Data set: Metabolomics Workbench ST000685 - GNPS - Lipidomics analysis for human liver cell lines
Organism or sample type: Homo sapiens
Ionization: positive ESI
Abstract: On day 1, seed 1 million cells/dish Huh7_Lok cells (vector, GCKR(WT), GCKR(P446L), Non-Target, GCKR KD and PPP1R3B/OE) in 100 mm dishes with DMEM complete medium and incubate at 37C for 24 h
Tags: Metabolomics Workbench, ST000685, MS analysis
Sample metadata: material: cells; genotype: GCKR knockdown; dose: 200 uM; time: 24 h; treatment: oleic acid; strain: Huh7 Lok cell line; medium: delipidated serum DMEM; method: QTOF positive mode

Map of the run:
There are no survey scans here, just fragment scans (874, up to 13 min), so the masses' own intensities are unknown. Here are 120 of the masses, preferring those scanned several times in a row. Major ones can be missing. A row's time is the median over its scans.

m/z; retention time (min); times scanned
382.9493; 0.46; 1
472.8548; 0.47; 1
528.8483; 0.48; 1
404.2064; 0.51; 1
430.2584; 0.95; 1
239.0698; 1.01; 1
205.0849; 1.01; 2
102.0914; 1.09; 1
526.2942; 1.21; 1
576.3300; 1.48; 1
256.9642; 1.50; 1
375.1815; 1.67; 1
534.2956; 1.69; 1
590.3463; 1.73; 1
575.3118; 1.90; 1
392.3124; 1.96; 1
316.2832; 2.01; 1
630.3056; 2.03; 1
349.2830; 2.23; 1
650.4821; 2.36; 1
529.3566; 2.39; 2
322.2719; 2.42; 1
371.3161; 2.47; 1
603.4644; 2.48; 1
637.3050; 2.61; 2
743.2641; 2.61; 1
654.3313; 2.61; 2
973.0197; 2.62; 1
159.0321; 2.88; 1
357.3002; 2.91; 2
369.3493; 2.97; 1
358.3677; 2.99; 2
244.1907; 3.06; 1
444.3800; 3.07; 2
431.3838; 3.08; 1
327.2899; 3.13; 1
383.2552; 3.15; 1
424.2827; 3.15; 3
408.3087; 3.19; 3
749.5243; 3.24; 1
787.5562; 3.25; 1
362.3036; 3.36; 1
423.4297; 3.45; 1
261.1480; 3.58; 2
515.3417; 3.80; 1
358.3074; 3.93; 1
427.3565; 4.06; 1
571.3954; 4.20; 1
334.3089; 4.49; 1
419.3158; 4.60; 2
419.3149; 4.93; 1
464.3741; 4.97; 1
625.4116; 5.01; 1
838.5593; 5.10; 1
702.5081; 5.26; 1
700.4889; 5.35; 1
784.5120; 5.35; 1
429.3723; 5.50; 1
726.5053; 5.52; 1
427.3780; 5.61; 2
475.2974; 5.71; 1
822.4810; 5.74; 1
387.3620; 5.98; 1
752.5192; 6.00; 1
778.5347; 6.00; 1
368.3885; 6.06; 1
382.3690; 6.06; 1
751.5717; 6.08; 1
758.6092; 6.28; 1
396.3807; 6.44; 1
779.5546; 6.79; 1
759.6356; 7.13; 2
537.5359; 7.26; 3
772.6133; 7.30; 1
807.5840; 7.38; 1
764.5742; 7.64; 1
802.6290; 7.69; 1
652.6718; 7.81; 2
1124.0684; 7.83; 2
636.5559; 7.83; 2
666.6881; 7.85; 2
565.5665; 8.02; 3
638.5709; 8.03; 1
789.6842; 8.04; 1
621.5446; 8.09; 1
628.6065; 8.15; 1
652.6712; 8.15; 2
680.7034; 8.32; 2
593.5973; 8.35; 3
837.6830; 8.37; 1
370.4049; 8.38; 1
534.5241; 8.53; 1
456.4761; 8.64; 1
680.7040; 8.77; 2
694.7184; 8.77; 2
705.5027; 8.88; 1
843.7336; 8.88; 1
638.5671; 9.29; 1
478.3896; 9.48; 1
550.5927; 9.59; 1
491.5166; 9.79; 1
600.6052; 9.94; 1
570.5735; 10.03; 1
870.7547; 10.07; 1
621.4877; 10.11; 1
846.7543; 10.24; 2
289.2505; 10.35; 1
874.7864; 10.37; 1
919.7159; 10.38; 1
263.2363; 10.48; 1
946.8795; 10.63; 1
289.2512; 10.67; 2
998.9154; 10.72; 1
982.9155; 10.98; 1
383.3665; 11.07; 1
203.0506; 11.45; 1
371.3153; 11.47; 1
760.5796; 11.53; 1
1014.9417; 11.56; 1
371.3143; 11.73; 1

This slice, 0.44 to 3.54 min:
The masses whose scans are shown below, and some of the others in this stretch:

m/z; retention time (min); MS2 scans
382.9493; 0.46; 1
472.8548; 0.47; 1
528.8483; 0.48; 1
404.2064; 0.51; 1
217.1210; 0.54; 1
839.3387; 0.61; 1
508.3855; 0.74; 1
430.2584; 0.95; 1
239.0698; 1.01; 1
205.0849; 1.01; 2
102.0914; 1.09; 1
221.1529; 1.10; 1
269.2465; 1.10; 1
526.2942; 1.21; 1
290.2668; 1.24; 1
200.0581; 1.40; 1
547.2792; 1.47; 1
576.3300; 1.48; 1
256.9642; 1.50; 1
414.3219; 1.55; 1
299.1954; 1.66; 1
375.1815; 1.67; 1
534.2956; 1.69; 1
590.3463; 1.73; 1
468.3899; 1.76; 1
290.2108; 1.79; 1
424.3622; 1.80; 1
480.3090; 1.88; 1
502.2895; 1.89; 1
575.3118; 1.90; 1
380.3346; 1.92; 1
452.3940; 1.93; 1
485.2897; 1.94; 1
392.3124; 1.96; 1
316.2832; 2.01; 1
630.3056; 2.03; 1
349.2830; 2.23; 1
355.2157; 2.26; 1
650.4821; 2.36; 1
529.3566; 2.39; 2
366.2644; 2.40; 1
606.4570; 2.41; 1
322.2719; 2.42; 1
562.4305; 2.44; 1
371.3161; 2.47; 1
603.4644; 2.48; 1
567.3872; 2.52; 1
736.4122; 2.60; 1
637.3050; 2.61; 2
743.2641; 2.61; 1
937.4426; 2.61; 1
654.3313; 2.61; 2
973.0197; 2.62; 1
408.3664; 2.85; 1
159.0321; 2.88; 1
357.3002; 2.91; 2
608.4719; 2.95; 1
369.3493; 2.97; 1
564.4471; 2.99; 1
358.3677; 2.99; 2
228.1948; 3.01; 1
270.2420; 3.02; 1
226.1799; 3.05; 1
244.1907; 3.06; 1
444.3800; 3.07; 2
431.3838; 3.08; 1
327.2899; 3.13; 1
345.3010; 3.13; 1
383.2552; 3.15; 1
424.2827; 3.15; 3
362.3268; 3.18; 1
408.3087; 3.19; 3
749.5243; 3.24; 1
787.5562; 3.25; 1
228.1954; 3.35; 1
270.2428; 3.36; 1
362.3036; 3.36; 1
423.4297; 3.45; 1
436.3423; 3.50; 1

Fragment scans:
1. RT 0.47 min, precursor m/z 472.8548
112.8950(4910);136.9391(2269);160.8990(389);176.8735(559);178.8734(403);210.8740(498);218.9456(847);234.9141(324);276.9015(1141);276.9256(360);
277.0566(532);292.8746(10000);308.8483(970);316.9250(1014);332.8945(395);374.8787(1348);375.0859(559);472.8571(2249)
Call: Reads as inorganic or metal-containing ion.

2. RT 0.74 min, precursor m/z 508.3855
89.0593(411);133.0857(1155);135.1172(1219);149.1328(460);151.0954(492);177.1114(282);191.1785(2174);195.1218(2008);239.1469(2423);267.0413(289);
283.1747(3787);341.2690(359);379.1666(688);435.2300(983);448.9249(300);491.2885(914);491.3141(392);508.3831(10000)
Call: Best ion formula, uncertain: C26H54NO8+.
Peak assignments:
89.0593 = C4H9O2+
133.0857 = C6H13O3+
135.1172 = C10H15+
149.1328 = C11H17+
151.0954 = C6H15O4+
177.1114 = C8H17O4+
191.1785 = C14H23+
195.1218 = C8H19O5+
239.1469 = C10H23O6+
283.1747 = C12H27O7+
508.3831 = C26H54NO8+ precursor

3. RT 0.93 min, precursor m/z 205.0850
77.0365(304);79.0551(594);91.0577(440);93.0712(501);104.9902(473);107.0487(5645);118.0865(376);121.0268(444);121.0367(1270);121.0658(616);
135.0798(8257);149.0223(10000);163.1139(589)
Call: Ion formula C12H13O3+; adduct and structure open.
Peak assignments:
79.0551 = C6H7+ (loss of C6H6O3)
107.0487 = C7H7O+ (loss of C5H6O2)
121.0658 = C8H9O+ (loss of C4H4O2)
135.0798 = C9H11O+ (loss of C3H2O2)
149.0223 = C8H5O3+ (loss of C4H8)
Chance of each structure for C12H14O4 [M+H-H2O]+:
Monobutyl phthalate, CCCCOC(=O)c1ccccc1C(=O)O 7%
Diethyl phthalate, CCOC(=O)c1ccccc1C(=O)OCC 5%
not listed 88%

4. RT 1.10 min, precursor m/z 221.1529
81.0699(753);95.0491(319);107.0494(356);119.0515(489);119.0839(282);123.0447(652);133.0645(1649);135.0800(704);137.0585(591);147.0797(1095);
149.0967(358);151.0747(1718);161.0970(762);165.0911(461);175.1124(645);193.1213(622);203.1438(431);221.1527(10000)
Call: Ion formula C14H21O2+; adduct and structure open. Likely class: Organooxygen compounds.
Peak assignments:
81.0699 = C6H9+ (loss of C8H12O2)
95.0491 = C6H7O+ (loss of C8H14O)
107.0494 = C7H7O+ (loss of C7H14O)
123.0447 = C7H7O2+ (loss of C7H14)
133.0645 = C9H9O+ (loss of C5H12O)
135.0800 = C9H11O+ (loss of C5H10O)
137.0585 = C8H9O2+ (loss of C6H12)
147.0797 = C10H11O+ (loss of C4H10O)
149.0967 = C10H13O+ (loss of C4H8O)
151.0747 = C9H11O2+ (loss of C5H10)
161.0970 = C11H13O+ (loss of C3H8O)
165.0911 = C10H13O2+ (loss of C4H8)
175.1124 = C12H15O+ (loss of C2H6O)
193.1213 = C12H17O2+ (loss of C2H4)
203.1438 = C14H19O+ (loss of H2O)
221.1527 = C14H21O2+ precursor

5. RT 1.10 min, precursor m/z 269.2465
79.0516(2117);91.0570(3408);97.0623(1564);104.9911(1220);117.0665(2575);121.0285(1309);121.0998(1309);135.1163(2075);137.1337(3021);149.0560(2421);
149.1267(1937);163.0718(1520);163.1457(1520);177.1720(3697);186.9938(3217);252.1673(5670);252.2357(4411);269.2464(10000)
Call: No confident match or formula.

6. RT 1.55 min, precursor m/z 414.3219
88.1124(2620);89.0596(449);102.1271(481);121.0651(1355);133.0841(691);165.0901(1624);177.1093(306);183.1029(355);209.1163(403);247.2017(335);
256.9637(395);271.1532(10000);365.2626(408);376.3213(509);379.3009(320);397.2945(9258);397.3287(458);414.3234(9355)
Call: Ion formula C23H44NO5+; adduct and structure open.
Peak assignments:
121.0651 = C8H9O+
165.0901 = C10H13O2+
209.1163 = C12H17O3+
271.1532 = C14H23O5+ (loss of C9H21N)
397.2945 = C23H41O5+ (loss of NH3)
414.3234 = C23H44NO5+ precursor

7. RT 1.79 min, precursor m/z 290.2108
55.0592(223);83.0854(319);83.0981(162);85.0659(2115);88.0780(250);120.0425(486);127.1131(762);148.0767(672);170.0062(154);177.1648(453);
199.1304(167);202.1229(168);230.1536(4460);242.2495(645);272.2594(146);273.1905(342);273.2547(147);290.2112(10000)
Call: Best ion formula, uncertain: C18H28NO2+. This spectrum alone may not be enough to confirm it.
Peak assignments:
83.0854 = C6H11+
177.1648 = C13H21+ (loss of C5H7NO2)
230.1536 = C15H20NO+ (loss of C3H8O)
290.2112 = C18H28NO2+ precursor

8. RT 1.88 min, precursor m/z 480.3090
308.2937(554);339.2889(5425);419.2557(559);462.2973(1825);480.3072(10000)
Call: LPE 18:1, C23H46NO7P, [M+H]+; lysophosphatidylethanolamine by its class-specific fragments.
Peak assignments:
308.2937 = C20H38NO+ (loss of C3H9O6P)
339.2889 = C21H39O3+ (loss of C2H8NO4P)
419.2557 = C21H40O6P+ (loss of C2H7NO)
462.2973 = C23H45NO6P+ (loss of H2O)
480.3072 = C23H47NO7P+ precursor

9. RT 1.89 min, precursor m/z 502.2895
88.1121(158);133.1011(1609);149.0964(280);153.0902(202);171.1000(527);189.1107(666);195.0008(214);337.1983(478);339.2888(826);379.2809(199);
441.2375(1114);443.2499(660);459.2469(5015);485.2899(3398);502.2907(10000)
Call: Appears at about the same time as scan 8, and together they fit one molecule, C23H46NO7P, as [M+H]+ there and [M+Na]+ here. The ion is then C23H46NNaO7P+.
Peak assignments:
133.1011 = C10H13+
149.0964 = C10H13O+
153.0902 = C9H13O2+
171.1000 = C7H16NaO3+
189.1107 = C9H17O4+
441.2375 = C21H39NaO6P+ (loss of C2H7NO)
443.2499 = C21H41NaO6P+ (loss of C2H5NO)
459.2469 = C21H41NaO7P+ (loss of C2H5N)
502.2907 = C23H46NNaO7P+ precursor

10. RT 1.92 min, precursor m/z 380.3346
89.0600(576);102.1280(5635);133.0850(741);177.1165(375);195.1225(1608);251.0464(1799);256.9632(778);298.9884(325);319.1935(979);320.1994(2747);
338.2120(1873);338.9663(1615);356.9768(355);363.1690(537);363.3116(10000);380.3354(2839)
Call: Ion formula C20H46NO5+; adduct and structure open. Likely class: Organooxygen compounds.
Peak assignments:
195.1225 = C8H19O5+ (loss of C12H27N)
363.3116 = C20H43O5+ (loss of NH3)
380.3354 = C20H46NO5+ precursor

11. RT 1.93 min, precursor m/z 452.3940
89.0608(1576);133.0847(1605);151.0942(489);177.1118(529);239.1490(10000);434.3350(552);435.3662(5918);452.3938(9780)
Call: Likely formula C24H50O6 ([M+NH4]+, ion C24H54NO6+). Likely class: Organooxygen compounds.
Peak assignments:
239.1490 = C10H23O6+
435.3662 = C24H51O6+ (loss of NH3)
452.3938 = C24H54NO6+ precursor
Chance of each structure for C24H50O6 [M+NH4]+:
CCCCCCCCCCCCCCOCCOCCOCCOCCOCCO 43%
CCCCCCCCCCCCC(C)OCCOCCOCCOCCOCCO (in silico) 5%
not listed 52%

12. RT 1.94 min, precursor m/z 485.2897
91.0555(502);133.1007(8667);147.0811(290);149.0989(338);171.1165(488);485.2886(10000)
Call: [M+H]+ of C29H40O6; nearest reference CCCc1ccc(C2OC(C(O)CO)C3OC(c4ccc(CCC)cc4)OC(CCC)C3O2)cc1, or a close isomer.
Peak assignments:
133.1007 = C10H13+
147.0811 = C10H11O+
485.2886 = C29H41O6+ precursor

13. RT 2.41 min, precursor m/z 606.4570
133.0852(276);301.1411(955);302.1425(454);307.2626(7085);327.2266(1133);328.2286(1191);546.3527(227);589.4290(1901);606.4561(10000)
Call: Best ion formula, uncertain: C30H65NNaO9+. Another ion of the same compound would help confirm this.
Peak assignments:
307.2626 = C20H35O2+
589.4290 = C30H62NaO9+ (loss of NH3)
606.4561 = C30H65NNaO9+ precursor

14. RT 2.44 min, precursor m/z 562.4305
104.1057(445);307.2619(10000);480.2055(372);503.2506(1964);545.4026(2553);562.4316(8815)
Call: [M+NH4]+ of C30H56O8; probably CCCCCC=CCC=CCCCCCCCC(=O)OCCOCCOCCOCCOCCOCCO or a near isomer. Likely class: Fatty Acyls.
Peak assignments:
307.2619 = C20H35O2+
545.4026 = C30H57O8+ (loss of NH3)
562.4316 = C30H60NO8+ precursor

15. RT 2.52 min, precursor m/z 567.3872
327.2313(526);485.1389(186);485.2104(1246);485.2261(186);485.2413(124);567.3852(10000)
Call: Elutes with scan 14, and the two masses fit one molecule, C30H56O8, as [M+NH4]+ there and [M+Na]+ here. The ion is then C30H56NaO8+.

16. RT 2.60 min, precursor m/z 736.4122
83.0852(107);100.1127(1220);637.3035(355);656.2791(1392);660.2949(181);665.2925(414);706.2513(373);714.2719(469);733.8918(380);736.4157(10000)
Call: Small ions: 100.1127 C6H14N+, 83.0852 C6H11+.

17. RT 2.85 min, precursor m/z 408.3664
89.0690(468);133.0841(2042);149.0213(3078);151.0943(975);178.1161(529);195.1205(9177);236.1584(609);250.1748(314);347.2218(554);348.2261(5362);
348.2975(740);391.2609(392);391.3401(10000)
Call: Best ion formula, uncertain: C22H50NO5+. This scan alone may not settle the call.

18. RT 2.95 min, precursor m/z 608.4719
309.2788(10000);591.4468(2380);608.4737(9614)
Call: Likely formula C32H62O9 ([M+NH4]+, ion C32H66NO9+). Likely class: Fatty Acyls.
Peak assignments:
309.2788 = C20H37O2+
591.4468 = C32H63O9+ (loss of NH3)
608.4737 = C32H66NO9+ precursor
Chance of each structure for C32H62O9 [M+NH4]+:
CCCCCCCCC=CCCCCCCCC(=O)OCCOCCOCCOCCOCCOCCOCCO (in silico) 16%
not listed 84%

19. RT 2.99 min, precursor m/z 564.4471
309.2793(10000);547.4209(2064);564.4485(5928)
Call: [M+NH4]+ of C30H58O8; probably CCCCCCCCC=CCCCCCCCC(=O)OCCOCCOCCOCCOCCOCCO or a near isomer. Likely class: Fatty Acyls.
Peak assignments:
309.2793 = C20H37O2+
547.4209 = C30H59O8+ (loss of NH3)
564.4485 = C30H62NO8+ precursor

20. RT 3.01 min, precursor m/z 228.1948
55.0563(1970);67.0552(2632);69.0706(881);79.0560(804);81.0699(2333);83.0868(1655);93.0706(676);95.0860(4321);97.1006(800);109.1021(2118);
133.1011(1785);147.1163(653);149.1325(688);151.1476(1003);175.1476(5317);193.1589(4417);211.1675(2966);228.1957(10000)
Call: Ion formula C13H26NO2+; adduct and structure open. Likely class: Fatty Acyls.
Peak assignments:
67.0552 = C5H7+ (loss of C8H19NO2)
69.0706 = C5H9+ (loss of C8H17NO2)
81.0699 = C6H9+ (loss of C7H17NO2)
93.0706 = C7H9+
95.0860 = C7H11+ (loss of C6H15NO2)
97.1006 = C7H13+ (loss of C6H13NO2)
109.1021 = C8H13+ (loss of C5H13NO2)
133.1011 = C10H13+
147.1163 = C11H15+
149.1325 = C11H17+
151.1476 = C11H19+ (loss of C2H7NO2)
175.1476 = C13H19+ (loss of 2 H2O + NH3)
193.1589 = C13H21O+ (loss of H2O + NH3)
211.1675 = C13H23O2+ (loss of NH3)
228.1957 = C13H26NO2+ precursor

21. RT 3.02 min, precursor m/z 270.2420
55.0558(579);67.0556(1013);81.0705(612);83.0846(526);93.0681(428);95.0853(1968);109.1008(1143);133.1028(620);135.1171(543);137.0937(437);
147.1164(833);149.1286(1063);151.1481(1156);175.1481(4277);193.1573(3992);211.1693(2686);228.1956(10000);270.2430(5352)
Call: Ion formula C16H32NO2+; adduct and structure open.
Peak assignments:
81.0705 = C6H9+ (loss of C10H23NO2)
83.0846 = C6H11+ (loss of C10H21NO2)
95.0853 = C7H11+ (loss of C9H21NO2)
109.1008 = C8H13+ (loss of C8H19NO2)
135.1171 = C10H15+
147.1164 = C11H15+
151.1481 = C11H19+ (loss of C5H13NO2)
175.1481 = C13H19+
193.1573 = C13H21O+
211.1693 = C13H23O2+ (loss of C3H9N)
228.1956 = C13H26NO2+ (loss of C3H6)
270.2430 = C16H32NO2+ precursor

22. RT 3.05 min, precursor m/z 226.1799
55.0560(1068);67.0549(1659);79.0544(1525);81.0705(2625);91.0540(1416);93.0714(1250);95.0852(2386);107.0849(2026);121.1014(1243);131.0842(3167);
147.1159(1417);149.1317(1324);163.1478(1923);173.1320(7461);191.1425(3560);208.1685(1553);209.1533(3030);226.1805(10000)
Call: Ion formula C13H24NO2+; adduct and structure open.
Peak assignments:
67.0549 = C5H7+ (loss of C8H17NO2)
79.0544 = C6H7+ (loss of C7H17NO2)
81.0705 = C6H9+ (loss of C7H15NO2)
91.0540 = C7H7+
95.0852 = C7H11+ (loss of C6H13NO2)
107.0849 = C8H11+ (loss of C5H13NO2)
121.1014 = C9H13+ (loss of C4H11NO2)
131.0842 = C10H11+
147.1159 = C11H15+
149.1317 = C11H17+ (loss of C2H7NO2)
163.1478 = C12H19+ (loss of CH5NO2)
173.1320 = C13H17+ (loss of 2 H2O + NH3)
191.1425 = C13H19O+ (loss of H2O + NH3)
208.1685 = C13H22NO+ (loss of H2O)
209.1533 = C13H21O2+ (loss of NH3)
226.1805 = C13H24NO2+ precursor

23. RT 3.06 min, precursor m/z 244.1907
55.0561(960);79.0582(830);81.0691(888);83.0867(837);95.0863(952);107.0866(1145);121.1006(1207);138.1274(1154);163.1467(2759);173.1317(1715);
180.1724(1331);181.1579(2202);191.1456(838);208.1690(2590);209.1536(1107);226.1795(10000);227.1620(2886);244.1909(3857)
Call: Ion formula C13H26NO3+; adduct and structure open.
Peak assignments:
81.0691 = C6H9+ (loss of C7H17NO3)
95.0863 = C7H11+ (loss of C6H15NO3)
121.1006 = C9H13+
138.1274 = C9H16N+ (loss of C4H10O3)
173.1317 = C13H17+
181.1579 = C12H21O+ (loss of CH5NO2)
208.1690 = C13H22NO+ (loss of 2 H2O)
209.1536 = C13H21O2+ (loss of H2O + NH3)
226.1795 = C13H24NO2+ (loss of H2O)
244.1909 = C13H26NO3+ precursor

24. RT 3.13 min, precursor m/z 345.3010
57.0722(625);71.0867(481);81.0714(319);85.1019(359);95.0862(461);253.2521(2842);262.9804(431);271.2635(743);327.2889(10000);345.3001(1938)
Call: Ion formula C20H41O4+; adduct and structure open. Likely class: Glycerolipids.
Peak assignments:
95.0862 = C7H11+
253.2521 = C17H33O+ (loss of C3H8O3)
271.2635 = C17H35O2+ (loss of C3H6O2)
327.2889 = C20H39O3+ (loss of H2O)
345.3001 = C20H41O4+ precursor

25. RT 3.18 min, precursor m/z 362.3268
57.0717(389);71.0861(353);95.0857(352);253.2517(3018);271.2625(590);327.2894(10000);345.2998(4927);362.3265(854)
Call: Likely the lipid MG 17:0 (C20H40O4, [M+NH4]+).
Peak assignments:
253.2517 = C17H33O+
271.2625 = C17H35O2+ (loss of C3H9NO2)
327.2894 = C20H39O3+ (loss of H2O + NH3)
345.2998 = C20H41O4+ (loss of NH3)
362.3265 = C20H44NO4+ precursor

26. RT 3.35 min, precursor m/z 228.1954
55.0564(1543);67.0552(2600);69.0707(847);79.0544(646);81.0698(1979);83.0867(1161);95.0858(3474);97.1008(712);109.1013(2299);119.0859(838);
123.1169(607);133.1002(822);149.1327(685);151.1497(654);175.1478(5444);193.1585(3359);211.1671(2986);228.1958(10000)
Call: Ion formula C13H26NO2+; adduct and structure open.
Peak assignments:
67.0552 = C5H7+ (loss of C8H19NO2)
69.0707 = C5H9+ (loss of C8H17NO2)
79.0544 = C6H7+
81.0698 = C6H9+ (loss of C7H17NO2)
95.0858 = C7H11+ (loss of C6H15NO2)
97.1008 = C7H13+ (loss of C6H13NO2)
109.1013 = C8H13+ (loss of C5H13NO2)
119.0859 = C9H11+
123.1169 = C9H15+ (loss of C4H11NO2)
133.1002 = C10H13+
149.1327 = C11H17+
175.1478 = C13H19+ (loss of 2 H2O + NH3)
193.1585 = C13H21O+ (loss of H2O + NH3)
228.1958 = C13H26NO2+ precursor

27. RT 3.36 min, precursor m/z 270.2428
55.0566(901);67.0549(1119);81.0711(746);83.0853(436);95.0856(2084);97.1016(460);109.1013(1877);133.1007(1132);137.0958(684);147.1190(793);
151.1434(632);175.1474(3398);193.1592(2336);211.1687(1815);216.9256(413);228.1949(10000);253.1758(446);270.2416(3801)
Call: Ion formula C16H32NO2+; adduct and structure open.
Peak assignments:
67.0549 = C5H7+
83.0853 = C6H11+ (loss of C10H21NO2)
95.0856 = C7H11+ (loss of C9H21NO2)
97.1016 = C7H13+ (loss of C9H19NO2)
109.1013 = C8H13+ (loss of C8H19NO2)
133.1007 = C10H13+
137.0958 = C9H13O+
175.1474 = C13H19+
193.1592 = C13H21O+
211.1687 = C13H23O2+ (loss of C3H9N)
228.1949 = C13H26NO2+ (loss of C3H6)
270.2416 = C16H32NO2+ precursor

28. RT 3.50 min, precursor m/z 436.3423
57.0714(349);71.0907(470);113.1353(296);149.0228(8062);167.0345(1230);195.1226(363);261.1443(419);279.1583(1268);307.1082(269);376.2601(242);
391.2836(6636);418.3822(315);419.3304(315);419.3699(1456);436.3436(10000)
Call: Likely formula C26H42O4 ([M+NH4]+, ion C26H46NO4+). Likely class: Benzene and substituted derivatives.
Peak assignments:
149.0228 = C8H5O3+
167.0345 = C8H7O4+
279.1583 = C16H23O4+ (loss of C10H23N)
391.2836 = C24H39O4+ (loss of C2H7N)
436.3436 = C26H46NO4+ precursor

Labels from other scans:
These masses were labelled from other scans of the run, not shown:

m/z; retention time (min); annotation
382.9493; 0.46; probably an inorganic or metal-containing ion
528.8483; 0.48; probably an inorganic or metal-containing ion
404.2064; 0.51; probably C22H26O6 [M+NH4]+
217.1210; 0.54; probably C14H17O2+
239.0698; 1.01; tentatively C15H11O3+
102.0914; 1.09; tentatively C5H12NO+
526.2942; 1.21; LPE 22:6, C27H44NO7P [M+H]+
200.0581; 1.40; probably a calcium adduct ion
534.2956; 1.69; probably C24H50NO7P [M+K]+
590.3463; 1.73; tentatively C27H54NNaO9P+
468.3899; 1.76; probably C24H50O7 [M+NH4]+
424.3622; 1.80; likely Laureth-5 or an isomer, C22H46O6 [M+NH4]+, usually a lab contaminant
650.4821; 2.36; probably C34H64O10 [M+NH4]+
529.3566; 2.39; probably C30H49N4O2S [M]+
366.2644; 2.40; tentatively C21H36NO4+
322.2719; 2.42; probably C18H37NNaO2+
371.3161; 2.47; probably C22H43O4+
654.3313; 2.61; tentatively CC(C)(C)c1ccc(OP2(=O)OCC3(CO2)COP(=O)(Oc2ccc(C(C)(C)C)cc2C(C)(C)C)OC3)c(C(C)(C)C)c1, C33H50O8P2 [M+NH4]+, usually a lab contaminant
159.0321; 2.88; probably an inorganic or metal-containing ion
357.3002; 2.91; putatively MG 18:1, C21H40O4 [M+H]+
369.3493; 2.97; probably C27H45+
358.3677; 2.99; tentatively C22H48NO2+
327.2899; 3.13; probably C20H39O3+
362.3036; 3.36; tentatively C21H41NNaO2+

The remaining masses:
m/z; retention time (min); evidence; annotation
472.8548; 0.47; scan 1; probably an inorganic or metal-containing ion
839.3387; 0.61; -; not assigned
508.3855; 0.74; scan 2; tentatively C26H54NO8+
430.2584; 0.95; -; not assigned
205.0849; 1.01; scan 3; C12H13O3+
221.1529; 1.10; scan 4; C14H21O2+
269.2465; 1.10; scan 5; not assigned
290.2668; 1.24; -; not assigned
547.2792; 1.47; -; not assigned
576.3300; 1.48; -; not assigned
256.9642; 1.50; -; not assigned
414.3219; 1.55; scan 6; C23H44NO5+
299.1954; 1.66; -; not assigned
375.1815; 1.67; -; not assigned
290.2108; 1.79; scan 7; tentatively C18H28NO2+
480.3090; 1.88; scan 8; LPE 18:1, C23H46NO7P [M+H]+
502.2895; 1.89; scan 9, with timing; probably [M+Na]+ of the molecule that gives 480.3090 (LPE 18:1)
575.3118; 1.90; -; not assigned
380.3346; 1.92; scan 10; C20H46NO5+
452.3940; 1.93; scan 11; probably C24H50O6 [M+NH4]+
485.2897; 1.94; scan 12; tentatively CCCc1ccc(C2OC(C(O)CO)C3OC(c4ccc(CCC)cc4)OC(CCC)C3O2)cc1 or an isomer, C29H40O6 [M+H]+
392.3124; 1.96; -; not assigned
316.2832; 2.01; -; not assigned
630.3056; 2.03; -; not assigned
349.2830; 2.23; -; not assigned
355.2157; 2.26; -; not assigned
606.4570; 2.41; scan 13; tentatively C30H65NNaO9+
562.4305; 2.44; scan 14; likely CCCCCC=CCC=CCCCCCCCC(=O)OCCOCCOCCOCCOCCOCCO or an isomer, C30H56O8 [M+NH4]+, usually a lab contaminant
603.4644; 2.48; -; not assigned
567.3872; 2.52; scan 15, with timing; probably [M+Na]+ of the molecule that gives 562.4305 (likely CCCCCC=CCC=CCCCCCCCC(=O)OCCOCCOCCOCCOCCOCCO or an isomer), usually a lab contaminant
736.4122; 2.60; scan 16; not assigned
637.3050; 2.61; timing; probably [M+H]+ of the molecule that gives 654.3313 (C33H50O8P2), usually a lab contaminant
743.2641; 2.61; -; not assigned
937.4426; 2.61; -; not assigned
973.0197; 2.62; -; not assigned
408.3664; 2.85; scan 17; tentatively C22H50NO5+
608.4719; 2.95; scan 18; probably C32H62O9 [M+NH4]+, in a PEG-type series, so probably a contaminant
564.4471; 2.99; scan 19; likely CCCCCCCCC=CCCCCCCCC(=O)OCCOCCOCCOCCOCCOCCO or an isomer, C30H58O8 [M+NH4]+, usually a lab contaminant
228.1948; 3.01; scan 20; C13H26NO2+
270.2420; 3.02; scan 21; C16H32NO2+
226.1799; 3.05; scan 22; C13H24NO2+
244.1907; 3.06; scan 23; C13H26NO3+
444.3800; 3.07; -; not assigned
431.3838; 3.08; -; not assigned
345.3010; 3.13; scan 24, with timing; probably [M+H]+ of the molecule that gives 362.3268 (likely MG 17:0)
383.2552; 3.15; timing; probably [M+K]+ of the molecule that gives 362.3268 (likely MG 17:0)
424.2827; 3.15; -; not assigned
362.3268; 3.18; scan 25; likely MG 17:0, C20H40O4 [M+NH4]+
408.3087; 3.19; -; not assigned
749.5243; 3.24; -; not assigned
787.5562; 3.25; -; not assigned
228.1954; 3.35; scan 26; C13H26NO2+
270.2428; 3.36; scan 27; C16H32NO2+
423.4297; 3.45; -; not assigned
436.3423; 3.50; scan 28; probably C26H42O4 [M+NH4]+

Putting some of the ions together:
- At 1.88 min, 2 masses probably come from one molecule, LPE 18:1 (C23H46NO7P): 480.3090 [M+H]+ and 502.2895 [M+Na]+.
- At 2.44 min, 2 masses probably come from one molecule, likely CCCCCC=CCC=CCCCCCCCC(=O)OCCOCCOCCOCCOCCOCCO or an isomer (C30H56O8), usually a lab contaminant: 562.4305 [M+NH4]+ and 567.3872 [M+Na]+.
- At 2.61 min, 2 masses probably come from one molecule, tentatively CC(C)(C)c1ccc(OP2(=O)OCC3(CO2)COP(=O)(Oc2ccc(C(C)(C)C)cc2C(C)(C)C)OC3)c(C(C)(C)C)c1 (C33H50O8P2), usually a lab contaminant: 654.3313 [M+NH4]+ and 637.3050 [M+H]+.
- At 3.18 min, 3 masses probably come from one molecule, likely MG 17:0 (C20H40O4): 362.3268 [M+NH4]+, 345.3010 [M+H]+ and 383.2552 [M+K]+.